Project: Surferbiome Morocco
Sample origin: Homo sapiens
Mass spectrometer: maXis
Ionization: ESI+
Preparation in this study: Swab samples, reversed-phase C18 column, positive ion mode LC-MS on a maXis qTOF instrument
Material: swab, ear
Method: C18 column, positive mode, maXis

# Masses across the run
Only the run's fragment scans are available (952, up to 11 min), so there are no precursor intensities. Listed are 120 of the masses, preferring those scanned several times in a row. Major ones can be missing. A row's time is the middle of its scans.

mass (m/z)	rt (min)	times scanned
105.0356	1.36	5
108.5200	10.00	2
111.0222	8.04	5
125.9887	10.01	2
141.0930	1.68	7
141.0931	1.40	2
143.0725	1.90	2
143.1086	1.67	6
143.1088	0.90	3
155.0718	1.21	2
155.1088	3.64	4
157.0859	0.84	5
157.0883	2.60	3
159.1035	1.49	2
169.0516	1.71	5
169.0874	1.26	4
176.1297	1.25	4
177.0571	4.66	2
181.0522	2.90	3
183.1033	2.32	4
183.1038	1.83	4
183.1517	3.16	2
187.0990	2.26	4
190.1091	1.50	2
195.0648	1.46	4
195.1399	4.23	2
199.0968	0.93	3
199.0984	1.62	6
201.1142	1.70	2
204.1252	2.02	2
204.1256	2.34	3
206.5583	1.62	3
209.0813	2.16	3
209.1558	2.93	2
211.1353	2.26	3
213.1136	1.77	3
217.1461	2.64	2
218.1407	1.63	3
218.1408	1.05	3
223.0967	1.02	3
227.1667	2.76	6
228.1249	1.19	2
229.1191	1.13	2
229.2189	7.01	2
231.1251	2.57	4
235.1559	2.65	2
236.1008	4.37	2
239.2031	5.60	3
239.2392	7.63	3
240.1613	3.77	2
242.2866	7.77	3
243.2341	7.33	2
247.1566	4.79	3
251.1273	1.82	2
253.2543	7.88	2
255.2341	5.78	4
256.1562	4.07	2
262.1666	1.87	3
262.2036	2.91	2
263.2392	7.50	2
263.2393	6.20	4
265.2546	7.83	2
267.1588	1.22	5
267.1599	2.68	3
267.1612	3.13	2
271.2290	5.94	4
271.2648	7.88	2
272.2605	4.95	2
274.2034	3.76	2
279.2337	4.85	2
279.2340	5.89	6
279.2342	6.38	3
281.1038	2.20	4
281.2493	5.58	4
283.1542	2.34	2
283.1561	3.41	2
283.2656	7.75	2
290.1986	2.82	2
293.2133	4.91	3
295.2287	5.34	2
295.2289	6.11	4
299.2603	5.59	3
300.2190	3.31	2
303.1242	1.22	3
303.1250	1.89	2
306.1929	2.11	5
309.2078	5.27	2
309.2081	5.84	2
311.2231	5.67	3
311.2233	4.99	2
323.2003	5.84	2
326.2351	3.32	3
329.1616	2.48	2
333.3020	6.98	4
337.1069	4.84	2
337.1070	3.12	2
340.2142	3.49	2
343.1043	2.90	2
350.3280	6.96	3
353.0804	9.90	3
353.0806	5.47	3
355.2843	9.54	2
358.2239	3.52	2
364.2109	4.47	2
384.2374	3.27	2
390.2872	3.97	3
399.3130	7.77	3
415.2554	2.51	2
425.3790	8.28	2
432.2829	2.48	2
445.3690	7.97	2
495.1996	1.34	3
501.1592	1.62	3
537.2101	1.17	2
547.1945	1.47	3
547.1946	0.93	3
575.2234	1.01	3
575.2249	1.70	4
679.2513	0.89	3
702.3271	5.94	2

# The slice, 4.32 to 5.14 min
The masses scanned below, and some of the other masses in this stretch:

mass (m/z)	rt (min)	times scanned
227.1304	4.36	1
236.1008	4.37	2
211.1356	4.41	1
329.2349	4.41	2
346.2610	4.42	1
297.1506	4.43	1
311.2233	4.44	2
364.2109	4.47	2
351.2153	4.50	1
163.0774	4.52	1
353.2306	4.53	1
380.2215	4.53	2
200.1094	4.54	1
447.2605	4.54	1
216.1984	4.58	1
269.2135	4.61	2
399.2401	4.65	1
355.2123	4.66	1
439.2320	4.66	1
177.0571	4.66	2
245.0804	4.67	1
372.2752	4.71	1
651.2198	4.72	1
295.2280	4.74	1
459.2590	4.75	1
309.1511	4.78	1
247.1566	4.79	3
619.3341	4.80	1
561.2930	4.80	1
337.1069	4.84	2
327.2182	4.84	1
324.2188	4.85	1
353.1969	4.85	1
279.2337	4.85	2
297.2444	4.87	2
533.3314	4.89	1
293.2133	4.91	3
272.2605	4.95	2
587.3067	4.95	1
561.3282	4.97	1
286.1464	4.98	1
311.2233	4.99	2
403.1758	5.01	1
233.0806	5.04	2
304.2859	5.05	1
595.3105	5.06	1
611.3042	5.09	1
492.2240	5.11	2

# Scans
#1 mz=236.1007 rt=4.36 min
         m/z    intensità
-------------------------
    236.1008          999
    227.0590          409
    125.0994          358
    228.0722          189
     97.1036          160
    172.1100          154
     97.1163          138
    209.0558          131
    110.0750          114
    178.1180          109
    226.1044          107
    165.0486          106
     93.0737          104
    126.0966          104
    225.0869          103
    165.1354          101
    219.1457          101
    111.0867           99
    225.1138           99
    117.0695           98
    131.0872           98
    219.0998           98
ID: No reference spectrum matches. No formula scored well.

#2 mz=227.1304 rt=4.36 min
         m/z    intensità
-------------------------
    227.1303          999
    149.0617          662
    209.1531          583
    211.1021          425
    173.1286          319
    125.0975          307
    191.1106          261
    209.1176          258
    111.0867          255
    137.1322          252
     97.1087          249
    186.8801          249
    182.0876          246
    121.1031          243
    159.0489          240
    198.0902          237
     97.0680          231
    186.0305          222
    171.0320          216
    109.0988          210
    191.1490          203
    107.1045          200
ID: Best ion formula, uncertain: C12H19O4+. Possibly formed in the source. Much of the strong signal is not assigned to this ion.

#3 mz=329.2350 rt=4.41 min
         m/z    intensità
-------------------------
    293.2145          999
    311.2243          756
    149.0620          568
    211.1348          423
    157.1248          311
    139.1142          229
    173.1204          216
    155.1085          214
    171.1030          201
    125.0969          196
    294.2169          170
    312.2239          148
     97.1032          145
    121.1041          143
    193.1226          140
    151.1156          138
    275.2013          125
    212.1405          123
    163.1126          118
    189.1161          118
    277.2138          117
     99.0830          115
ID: Likely formula C18H32O5 ([M+H]+, ion C18H33O5+). Confidence 0.80.
Annotated peaks:
97.1032 C7H13+
99.0830 C6H11O+
125.0969 C8H13O+
139.1142 C9H15O+
149.0620 C9H9O2+
155.1085 C9H15O2+
157.1248 C9H17O2+
163.1126 C11H15O+
171.1030 C9H15O3+
173.1204 C9H17O3+
211.1348 C12H19O3+
275.2013 C18H27O2+ (3 H2O lost)
293.2145 C18H29O3+ (2 H2O lost)
311.2243 C18H31O4+ (H2O lost)

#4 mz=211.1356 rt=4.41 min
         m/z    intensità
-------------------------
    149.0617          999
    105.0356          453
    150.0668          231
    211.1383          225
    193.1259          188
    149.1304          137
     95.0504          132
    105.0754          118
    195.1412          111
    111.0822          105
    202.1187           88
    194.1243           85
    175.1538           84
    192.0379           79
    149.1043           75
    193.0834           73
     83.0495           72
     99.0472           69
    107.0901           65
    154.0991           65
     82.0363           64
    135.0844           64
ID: Best ion formula, uncertain: C12H19O3+. Confidence 0.80.
Annotated peaks:
83.0495 C5H7O+
95.0504 C6H7O+
105.0356 C7H5O+
111.0822 C7H11O+
149.0617 C9H9O2+
193.1259 C12H17O2+ (H2O lost)

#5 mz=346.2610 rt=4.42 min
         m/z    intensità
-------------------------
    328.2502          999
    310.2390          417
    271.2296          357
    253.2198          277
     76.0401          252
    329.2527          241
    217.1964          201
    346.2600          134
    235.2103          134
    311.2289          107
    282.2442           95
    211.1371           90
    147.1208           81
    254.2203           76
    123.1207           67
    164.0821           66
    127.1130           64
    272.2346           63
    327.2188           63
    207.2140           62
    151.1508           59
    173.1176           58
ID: Likely formula C18H35NO5 ([M+H]+, ion C18H36NO5+). Confidence 0.94. Likely class: Carboxylic acids and derivatives.
Structure candidates for C18H35NO5 [M+H]+, most likely first:
CCCCCCC(O)C(O)CCCCCCCC(=O)NCC(=O)O (in silico): 0.05
O=C(O)CNC(=O)CCCCCCCC(O)CCCCCCCO (in silico): 0.04
O=C(O)CNC(=O)CCCCCCCCC(O)CCCCCCO (in silico): 0.04
other: 0.87
Annotated peaks:
76.0401 C2H6NO2+
127.1130 C8H15O+
151.1508 C11H19+
173.1176 C9H17O3+
207.2140 C15H27+
217.1964 C16H25+
253.2198 C16H29O2+ (C2H7NO3 lost)
271.2296 C16H31O3+ (C2H5NO2 lost)
282.2442 C17H32NO2+ (CH2O2 + H2O lost)
310.2390 C18H32NO3+ (2 H2O lost)
328.2502 C18H34NO4+ (H2O lost)
346.2600 C18H36NO5+ precursor

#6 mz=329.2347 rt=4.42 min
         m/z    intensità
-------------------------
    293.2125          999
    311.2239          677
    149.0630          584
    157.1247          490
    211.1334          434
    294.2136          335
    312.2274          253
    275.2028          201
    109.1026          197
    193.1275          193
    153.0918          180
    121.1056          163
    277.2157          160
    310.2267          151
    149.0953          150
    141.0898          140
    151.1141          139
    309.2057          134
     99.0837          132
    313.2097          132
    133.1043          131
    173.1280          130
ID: Likely formula C18H32O5 ([M+H]+, ion C18H33O5+). Confidence 0.77.
Annotated peaks:
109.1026 C8H13+
151.1141 C10H15O+
153.0918 C9H13O2+
157.1247 C9H17O2+
211.1334 C12H19O3+
275.2028 C18H27O2+ (3 H2O lost)
293.2125 C18H29O3+ (2 H2O lost)
311.2239 C18H31O4+ (H2O lost)

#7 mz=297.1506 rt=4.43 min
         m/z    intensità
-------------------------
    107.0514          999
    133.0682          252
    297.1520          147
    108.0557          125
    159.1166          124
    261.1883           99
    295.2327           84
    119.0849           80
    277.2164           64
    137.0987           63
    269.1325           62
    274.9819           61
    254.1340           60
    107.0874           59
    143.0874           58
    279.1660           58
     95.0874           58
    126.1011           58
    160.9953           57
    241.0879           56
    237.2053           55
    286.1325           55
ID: The ion is C19H21O3+. Confidence 0.99.
Annotated peaks:
95.0874 C7H11+
107.0514 C7H7O+
107.0874 C8H11+
119.0849 C9H11+
137.0987 C9H13O+
143.0874 C11H11+
159.1166 C12H15+
241.0879 C15H13O3+ (C4H8 lost)
297.1520 C19H21O3+ precursor

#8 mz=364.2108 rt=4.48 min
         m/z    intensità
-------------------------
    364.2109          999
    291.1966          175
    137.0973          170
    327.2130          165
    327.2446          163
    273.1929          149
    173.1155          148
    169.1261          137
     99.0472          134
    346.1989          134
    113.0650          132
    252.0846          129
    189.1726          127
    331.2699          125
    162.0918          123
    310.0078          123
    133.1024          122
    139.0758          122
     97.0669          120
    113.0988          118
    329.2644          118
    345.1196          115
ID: Likely formula C18H31NO5 ([M+Na]+, ion C18H31NNaO5+). Another ion of the same compound would help confirm this. Confidence 0.71.
Annotated peaks:
97.0669 C6H9O+
113.0988 C7H13O+
133.1024 C10H13+
137.0973 C9H13O+
252.0846 C10H15NNaO5+
346.1989 C18H29NNaO4+ (H2O lost)
364.2109 C18H31NNaO5+ precursor

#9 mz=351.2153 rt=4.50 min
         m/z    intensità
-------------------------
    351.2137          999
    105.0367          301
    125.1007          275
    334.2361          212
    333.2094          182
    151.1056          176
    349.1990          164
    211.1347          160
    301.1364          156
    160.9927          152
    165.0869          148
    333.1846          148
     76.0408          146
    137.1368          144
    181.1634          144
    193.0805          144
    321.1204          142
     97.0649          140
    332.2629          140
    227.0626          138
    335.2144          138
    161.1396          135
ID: Best ion formula, uncertain: C18H32NaO5+. Another ion of the same compound would help confirm this. Much of the strong signal is not assigned to this ion.

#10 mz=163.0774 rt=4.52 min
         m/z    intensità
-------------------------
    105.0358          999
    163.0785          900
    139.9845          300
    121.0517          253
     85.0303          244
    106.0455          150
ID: The ion is C10H11O2+. A better scan would help confirm this. Confidence 0.98.
Structure candidates for C10H10O2 [M+H]+, most likely first:
Allyl benzoate, C=CCOC(=O)c1ccccc1: 0.43
Benzoylacetone, CC(=O)CC(=O)c1ccccc1: 0.16
other: 0.41
Annotated peaks:
85.0303 C4H5O2+ (C6H6 lost)
105.0358 C7H5O+ (C3H6O lost)
163.0785 C10H11O2+ precursor

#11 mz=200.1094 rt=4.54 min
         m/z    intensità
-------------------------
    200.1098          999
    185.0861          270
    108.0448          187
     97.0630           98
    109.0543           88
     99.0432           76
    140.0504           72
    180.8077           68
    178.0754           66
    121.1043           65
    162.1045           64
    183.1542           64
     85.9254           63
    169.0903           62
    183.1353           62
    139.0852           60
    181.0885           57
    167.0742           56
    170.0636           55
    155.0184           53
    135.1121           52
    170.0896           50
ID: Best ion formula, uncertain: C13H14NO+. A better scan would help confirm this.

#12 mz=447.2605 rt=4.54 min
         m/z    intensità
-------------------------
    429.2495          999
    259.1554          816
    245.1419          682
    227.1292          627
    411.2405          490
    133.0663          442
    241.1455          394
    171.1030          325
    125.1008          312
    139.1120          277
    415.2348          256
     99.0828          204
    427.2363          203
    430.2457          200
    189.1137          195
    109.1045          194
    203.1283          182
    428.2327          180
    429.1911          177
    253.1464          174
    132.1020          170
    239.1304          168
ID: Best ion formula, uncertain: C22H39O9+.
Annotated peaks:
99.0828 C6H11O+
133.0663 C9H9O+
139.1120 C9H15O+
171.1030 C9H15O3+
189.1137 C9H17O4+
203.1283 C10H19O4+
227.1292 C12H19O4+
239.1304 C13H19O4+
241.1455 C13H21O4+
245.1419 C12H21O5+
253.1464 C14H21O4+
259.1554 C13H23O5+
411.2405 C22H35O7+ (2 H2O lost)
415.2348 C21H35O8+ (CH4O lost)
429.2495 C22H37O8+ (H2O lost)

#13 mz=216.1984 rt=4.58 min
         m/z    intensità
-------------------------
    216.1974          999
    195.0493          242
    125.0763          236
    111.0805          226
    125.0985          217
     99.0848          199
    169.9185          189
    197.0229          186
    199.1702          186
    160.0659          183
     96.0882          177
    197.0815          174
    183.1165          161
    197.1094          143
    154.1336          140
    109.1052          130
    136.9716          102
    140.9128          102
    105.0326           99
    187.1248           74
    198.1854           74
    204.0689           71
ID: Best ion formula, uncertain: C12H26NO2+. A better scan would help confirm this. Much of the strong signal is not assigned to this ion.

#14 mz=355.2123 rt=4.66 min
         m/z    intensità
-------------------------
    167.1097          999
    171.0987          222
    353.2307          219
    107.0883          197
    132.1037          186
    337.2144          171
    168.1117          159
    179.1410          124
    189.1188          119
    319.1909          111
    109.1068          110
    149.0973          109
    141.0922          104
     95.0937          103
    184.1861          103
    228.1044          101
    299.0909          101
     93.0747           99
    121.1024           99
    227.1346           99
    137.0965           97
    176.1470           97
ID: Best ion formula, uncertain: C19H31O6+. A better scan would help confirm this.

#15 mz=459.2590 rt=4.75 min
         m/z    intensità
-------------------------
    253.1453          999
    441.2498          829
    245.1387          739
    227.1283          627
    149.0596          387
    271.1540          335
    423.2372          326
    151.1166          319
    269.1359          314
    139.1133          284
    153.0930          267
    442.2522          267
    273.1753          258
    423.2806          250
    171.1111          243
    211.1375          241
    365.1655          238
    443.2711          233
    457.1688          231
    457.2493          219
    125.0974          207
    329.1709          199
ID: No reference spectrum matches. No formula scored well. Mass differences fit H2O to 441.2498, HCl to 423.2806, 2 H2O to 423.2372.

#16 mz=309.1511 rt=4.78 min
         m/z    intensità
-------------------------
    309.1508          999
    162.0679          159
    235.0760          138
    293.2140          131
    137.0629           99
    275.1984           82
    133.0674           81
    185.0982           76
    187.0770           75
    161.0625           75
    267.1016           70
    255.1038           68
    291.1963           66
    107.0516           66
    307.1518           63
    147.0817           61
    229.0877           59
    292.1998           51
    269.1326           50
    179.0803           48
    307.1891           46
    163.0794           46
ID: Likely formula C20H20O3 ([M+H]+, ion C20H21O3+). A better scan would help confirm this. Confidence 0.82.
Annotated peaks:
107.0516 C7H7O+
133.0674 C9H9O+
147.0817 C10H11O+
161.0625 C10H9O2+
185.0982 C13H13O+
187.0770 C12H11O2+
229.0877 C14H13O3+ (C6H8 lost)
235.0760 C16H11O2+ (C4H10O lost)
255.1038 C16H15O3+ (C4H6 lost)
267.1016 C17H15O3+ (C3H6 lost)
309.1508 C20H21O3+ precursor

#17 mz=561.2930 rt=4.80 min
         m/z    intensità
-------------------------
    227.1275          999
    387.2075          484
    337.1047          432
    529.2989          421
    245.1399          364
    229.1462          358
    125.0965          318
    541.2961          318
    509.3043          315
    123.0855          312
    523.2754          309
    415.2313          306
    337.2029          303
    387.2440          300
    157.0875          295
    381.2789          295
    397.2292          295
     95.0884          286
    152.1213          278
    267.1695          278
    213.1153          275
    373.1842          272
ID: Best ion formula, uncertain: C27H41N6O5S+. The call may need more than this one scan. Confidence 0.57.
Annotated peaks:
125.0965 C8H13O+
157.0875 C8H13O3+
267.1695 C9H23N4O5+
415.2313 C21H31N6OS+
523.2754 C24H39N6O5S+ (C3H2 lost)

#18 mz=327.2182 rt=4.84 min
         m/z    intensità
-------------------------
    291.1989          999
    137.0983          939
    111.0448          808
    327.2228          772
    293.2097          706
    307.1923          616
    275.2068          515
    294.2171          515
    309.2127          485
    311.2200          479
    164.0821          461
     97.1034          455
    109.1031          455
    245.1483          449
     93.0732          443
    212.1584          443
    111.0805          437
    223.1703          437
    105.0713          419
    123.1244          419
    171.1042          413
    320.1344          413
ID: Best ion formula, uncertain: C18H31O5+.

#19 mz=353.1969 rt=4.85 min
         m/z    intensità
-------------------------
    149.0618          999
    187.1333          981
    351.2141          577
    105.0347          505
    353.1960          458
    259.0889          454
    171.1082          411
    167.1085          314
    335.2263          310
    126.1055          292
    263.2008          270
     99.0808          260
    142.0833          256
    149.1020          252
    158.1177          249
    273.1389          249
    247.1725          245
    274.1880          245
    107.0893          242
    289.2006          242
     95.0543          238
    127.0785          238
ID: Best ion formula, uncertain: C17H30NaO6+. Another ion of the same compound would help confirm this.

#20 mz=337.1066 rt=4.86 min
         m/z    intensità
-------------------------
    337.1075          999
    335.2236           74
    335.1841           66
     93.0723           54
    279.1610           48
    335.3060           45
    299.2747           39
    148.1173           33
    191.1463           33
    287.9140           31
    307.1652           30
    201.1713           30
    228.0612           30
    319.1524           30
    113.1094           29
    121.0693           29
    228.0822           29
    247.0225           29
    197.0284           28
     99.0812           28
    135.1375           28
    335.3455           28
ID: The ion is C18H18NaO5+. Another ion of the same compound would help confirm this.

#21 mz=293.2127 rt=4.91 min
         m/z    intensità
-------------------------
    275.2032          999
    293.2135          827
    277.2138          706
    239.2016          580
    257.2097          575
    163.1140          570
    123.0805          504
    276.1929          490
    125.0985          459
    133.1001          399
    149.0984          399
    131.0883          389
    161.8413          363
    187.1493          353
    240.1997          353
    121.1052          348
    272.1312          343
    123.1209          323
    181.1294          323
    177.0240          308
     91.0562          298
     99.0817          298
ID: Best ion formula, uncertain: C18H29O3+.

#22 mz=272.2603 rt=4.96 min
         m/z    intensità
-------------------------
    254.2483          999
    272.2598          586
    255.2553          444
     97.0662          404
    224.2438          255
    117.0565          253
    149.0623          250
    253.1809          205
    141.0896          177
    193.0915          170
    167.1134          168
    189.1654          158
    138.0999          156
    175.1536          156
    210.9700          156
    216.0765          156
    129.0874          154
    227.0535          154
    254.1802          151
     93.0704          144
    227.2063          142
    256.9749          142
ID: The ion is C16H34NO2+. Much of the strong signal is not assigned to this ion.

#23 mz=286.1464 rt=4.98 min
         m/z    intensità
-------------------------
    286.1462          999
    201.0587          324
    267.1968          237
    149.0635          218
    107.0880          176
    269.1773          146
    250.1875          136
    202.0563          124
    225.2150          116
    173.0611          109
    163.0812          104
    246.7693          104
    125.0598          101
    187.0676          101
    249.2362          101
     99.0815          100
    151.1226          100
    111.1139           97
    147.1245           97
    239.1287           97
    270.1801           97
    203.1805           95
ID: Best ion formula, uncertain: C17H20NO3+.

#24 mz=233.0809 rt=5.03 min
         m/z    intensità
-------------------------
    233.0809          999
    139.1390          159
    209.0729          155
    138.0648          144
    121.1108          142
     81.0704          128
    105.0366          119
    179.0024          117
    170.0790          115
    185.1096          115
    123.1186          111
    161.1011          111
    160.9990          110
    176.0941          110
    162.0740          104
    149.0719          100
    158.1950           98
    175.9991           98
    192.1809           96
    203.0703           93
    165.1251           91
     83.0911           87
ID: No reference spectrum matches. No formula scored well. Mass differences fit CH2O to 203.0703.

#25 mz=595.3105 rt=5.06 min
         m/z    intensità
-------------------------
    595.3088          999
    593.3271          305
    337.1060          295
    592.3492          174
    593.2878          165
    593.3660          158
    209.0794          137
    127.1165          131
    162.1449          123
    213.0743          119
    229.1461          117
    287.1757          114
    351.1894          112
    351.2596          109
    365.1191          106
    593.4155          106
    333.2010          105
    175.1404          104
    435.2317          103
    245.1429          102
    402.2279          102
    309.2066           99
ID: Best ion formula, uncertain: C29H48NaO11+. Another ion of the same compound would help confirm this.

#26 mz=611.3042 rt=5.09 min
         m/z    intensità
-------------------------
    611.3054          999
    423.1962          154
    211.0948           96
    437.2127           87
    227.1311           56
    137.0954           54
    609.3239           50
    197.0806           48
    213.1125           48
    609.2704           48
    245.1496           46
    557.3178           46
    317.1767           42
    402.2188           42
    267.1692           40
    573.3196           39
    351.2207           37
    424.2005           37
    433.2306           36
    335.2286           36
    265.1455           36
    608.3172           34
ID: The ion is C29H48NaO12+. Another ion of the same compound would help confirm this.

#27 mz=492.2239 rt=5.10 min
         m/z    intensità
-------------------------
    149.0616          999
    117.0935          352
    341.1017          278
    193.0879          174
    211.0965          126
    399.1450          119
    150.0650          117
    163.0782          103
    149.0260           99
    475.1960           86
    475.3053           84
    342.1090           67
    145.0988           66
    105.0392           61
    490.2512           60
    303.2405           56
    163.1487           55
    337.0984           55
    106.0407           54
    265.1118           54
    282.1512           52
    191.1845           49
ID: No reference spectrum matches. Candidate ion formulas, none certain: C21H38N3O6S2+, score 0.15. Low-mass fragments fit 117.0935 C6H13O2+.

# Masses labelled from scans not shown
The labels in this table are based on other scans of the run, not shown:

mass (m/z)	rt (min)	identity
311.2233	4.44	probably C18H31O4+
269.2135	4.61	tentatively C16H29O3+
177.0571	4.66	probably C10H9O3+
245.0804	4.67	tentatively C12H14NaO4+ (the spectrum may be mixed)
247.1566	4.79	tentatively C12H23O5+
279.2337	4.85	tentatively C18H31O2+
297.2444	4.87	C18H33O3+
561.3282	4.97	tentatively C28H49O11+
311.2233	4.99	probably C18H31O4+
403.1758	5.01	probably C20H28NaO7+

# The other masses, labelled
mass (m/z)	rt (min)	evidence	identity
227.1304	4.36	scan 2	tentatively C12H19O4+ (the spectrum may be mixed)
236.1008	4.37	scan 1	not assigned
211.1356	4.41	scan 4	tentatively C12H19O3+
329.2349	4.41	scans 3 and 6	probably C18H32O5 [M+H]+
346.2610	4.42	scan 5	probably C18H35NO5 [M+H]+
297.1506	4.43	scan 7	C19H21O3+
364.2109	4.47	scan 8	probably C18H31NO5 [M+Na]+
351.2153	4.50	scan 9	tentatively C18H32NaO5+ (the spectrum may be mixed)
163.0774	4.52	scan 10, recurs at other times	probably C10H11O2+ (perhaps background, or a peak's tail)
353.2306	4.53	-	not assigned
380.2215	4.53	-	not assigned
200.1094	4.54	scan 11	tentatively C13H14NO+
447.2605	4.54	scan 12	tentatively C22H39O9+
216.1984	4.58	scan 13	tentatively C12H26NO2+ (the spectrum may be mixed)
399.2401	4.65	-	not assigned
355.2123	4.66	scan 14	tentatively C19H31O6+
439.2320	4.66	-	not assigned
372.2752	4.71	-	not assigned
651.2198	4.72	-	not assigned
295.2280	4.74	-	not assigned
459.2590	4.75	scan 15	not assigned
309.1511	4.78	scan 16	probably C20H20O3 [M+H]+
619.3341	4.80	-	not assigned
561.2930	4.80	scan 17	tentatively C27H41N6O5S+
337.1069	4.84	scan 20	probably C18H18NaO5+
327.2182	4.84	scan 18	tentatively C18H31O5+
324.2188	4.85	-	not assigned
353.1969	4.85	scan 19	tentatively C17H30NaO6+
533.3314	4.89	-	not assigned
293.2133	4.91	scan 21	tentatively C18H29O3+
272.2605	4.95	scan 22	probably C16H34NO2+ (the spectrum may be mixed)
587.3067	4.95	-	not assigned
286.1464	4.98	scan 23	tentatively C17H20NO3+
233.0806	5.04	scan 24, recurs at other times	not assigned (perhaps background, or a peak's tail)
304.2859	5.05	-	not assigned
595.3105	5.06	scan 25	tentatively C29H48NaO11+
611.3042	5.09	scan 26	probably C29H48NaO12+
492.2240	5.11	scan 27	not assigned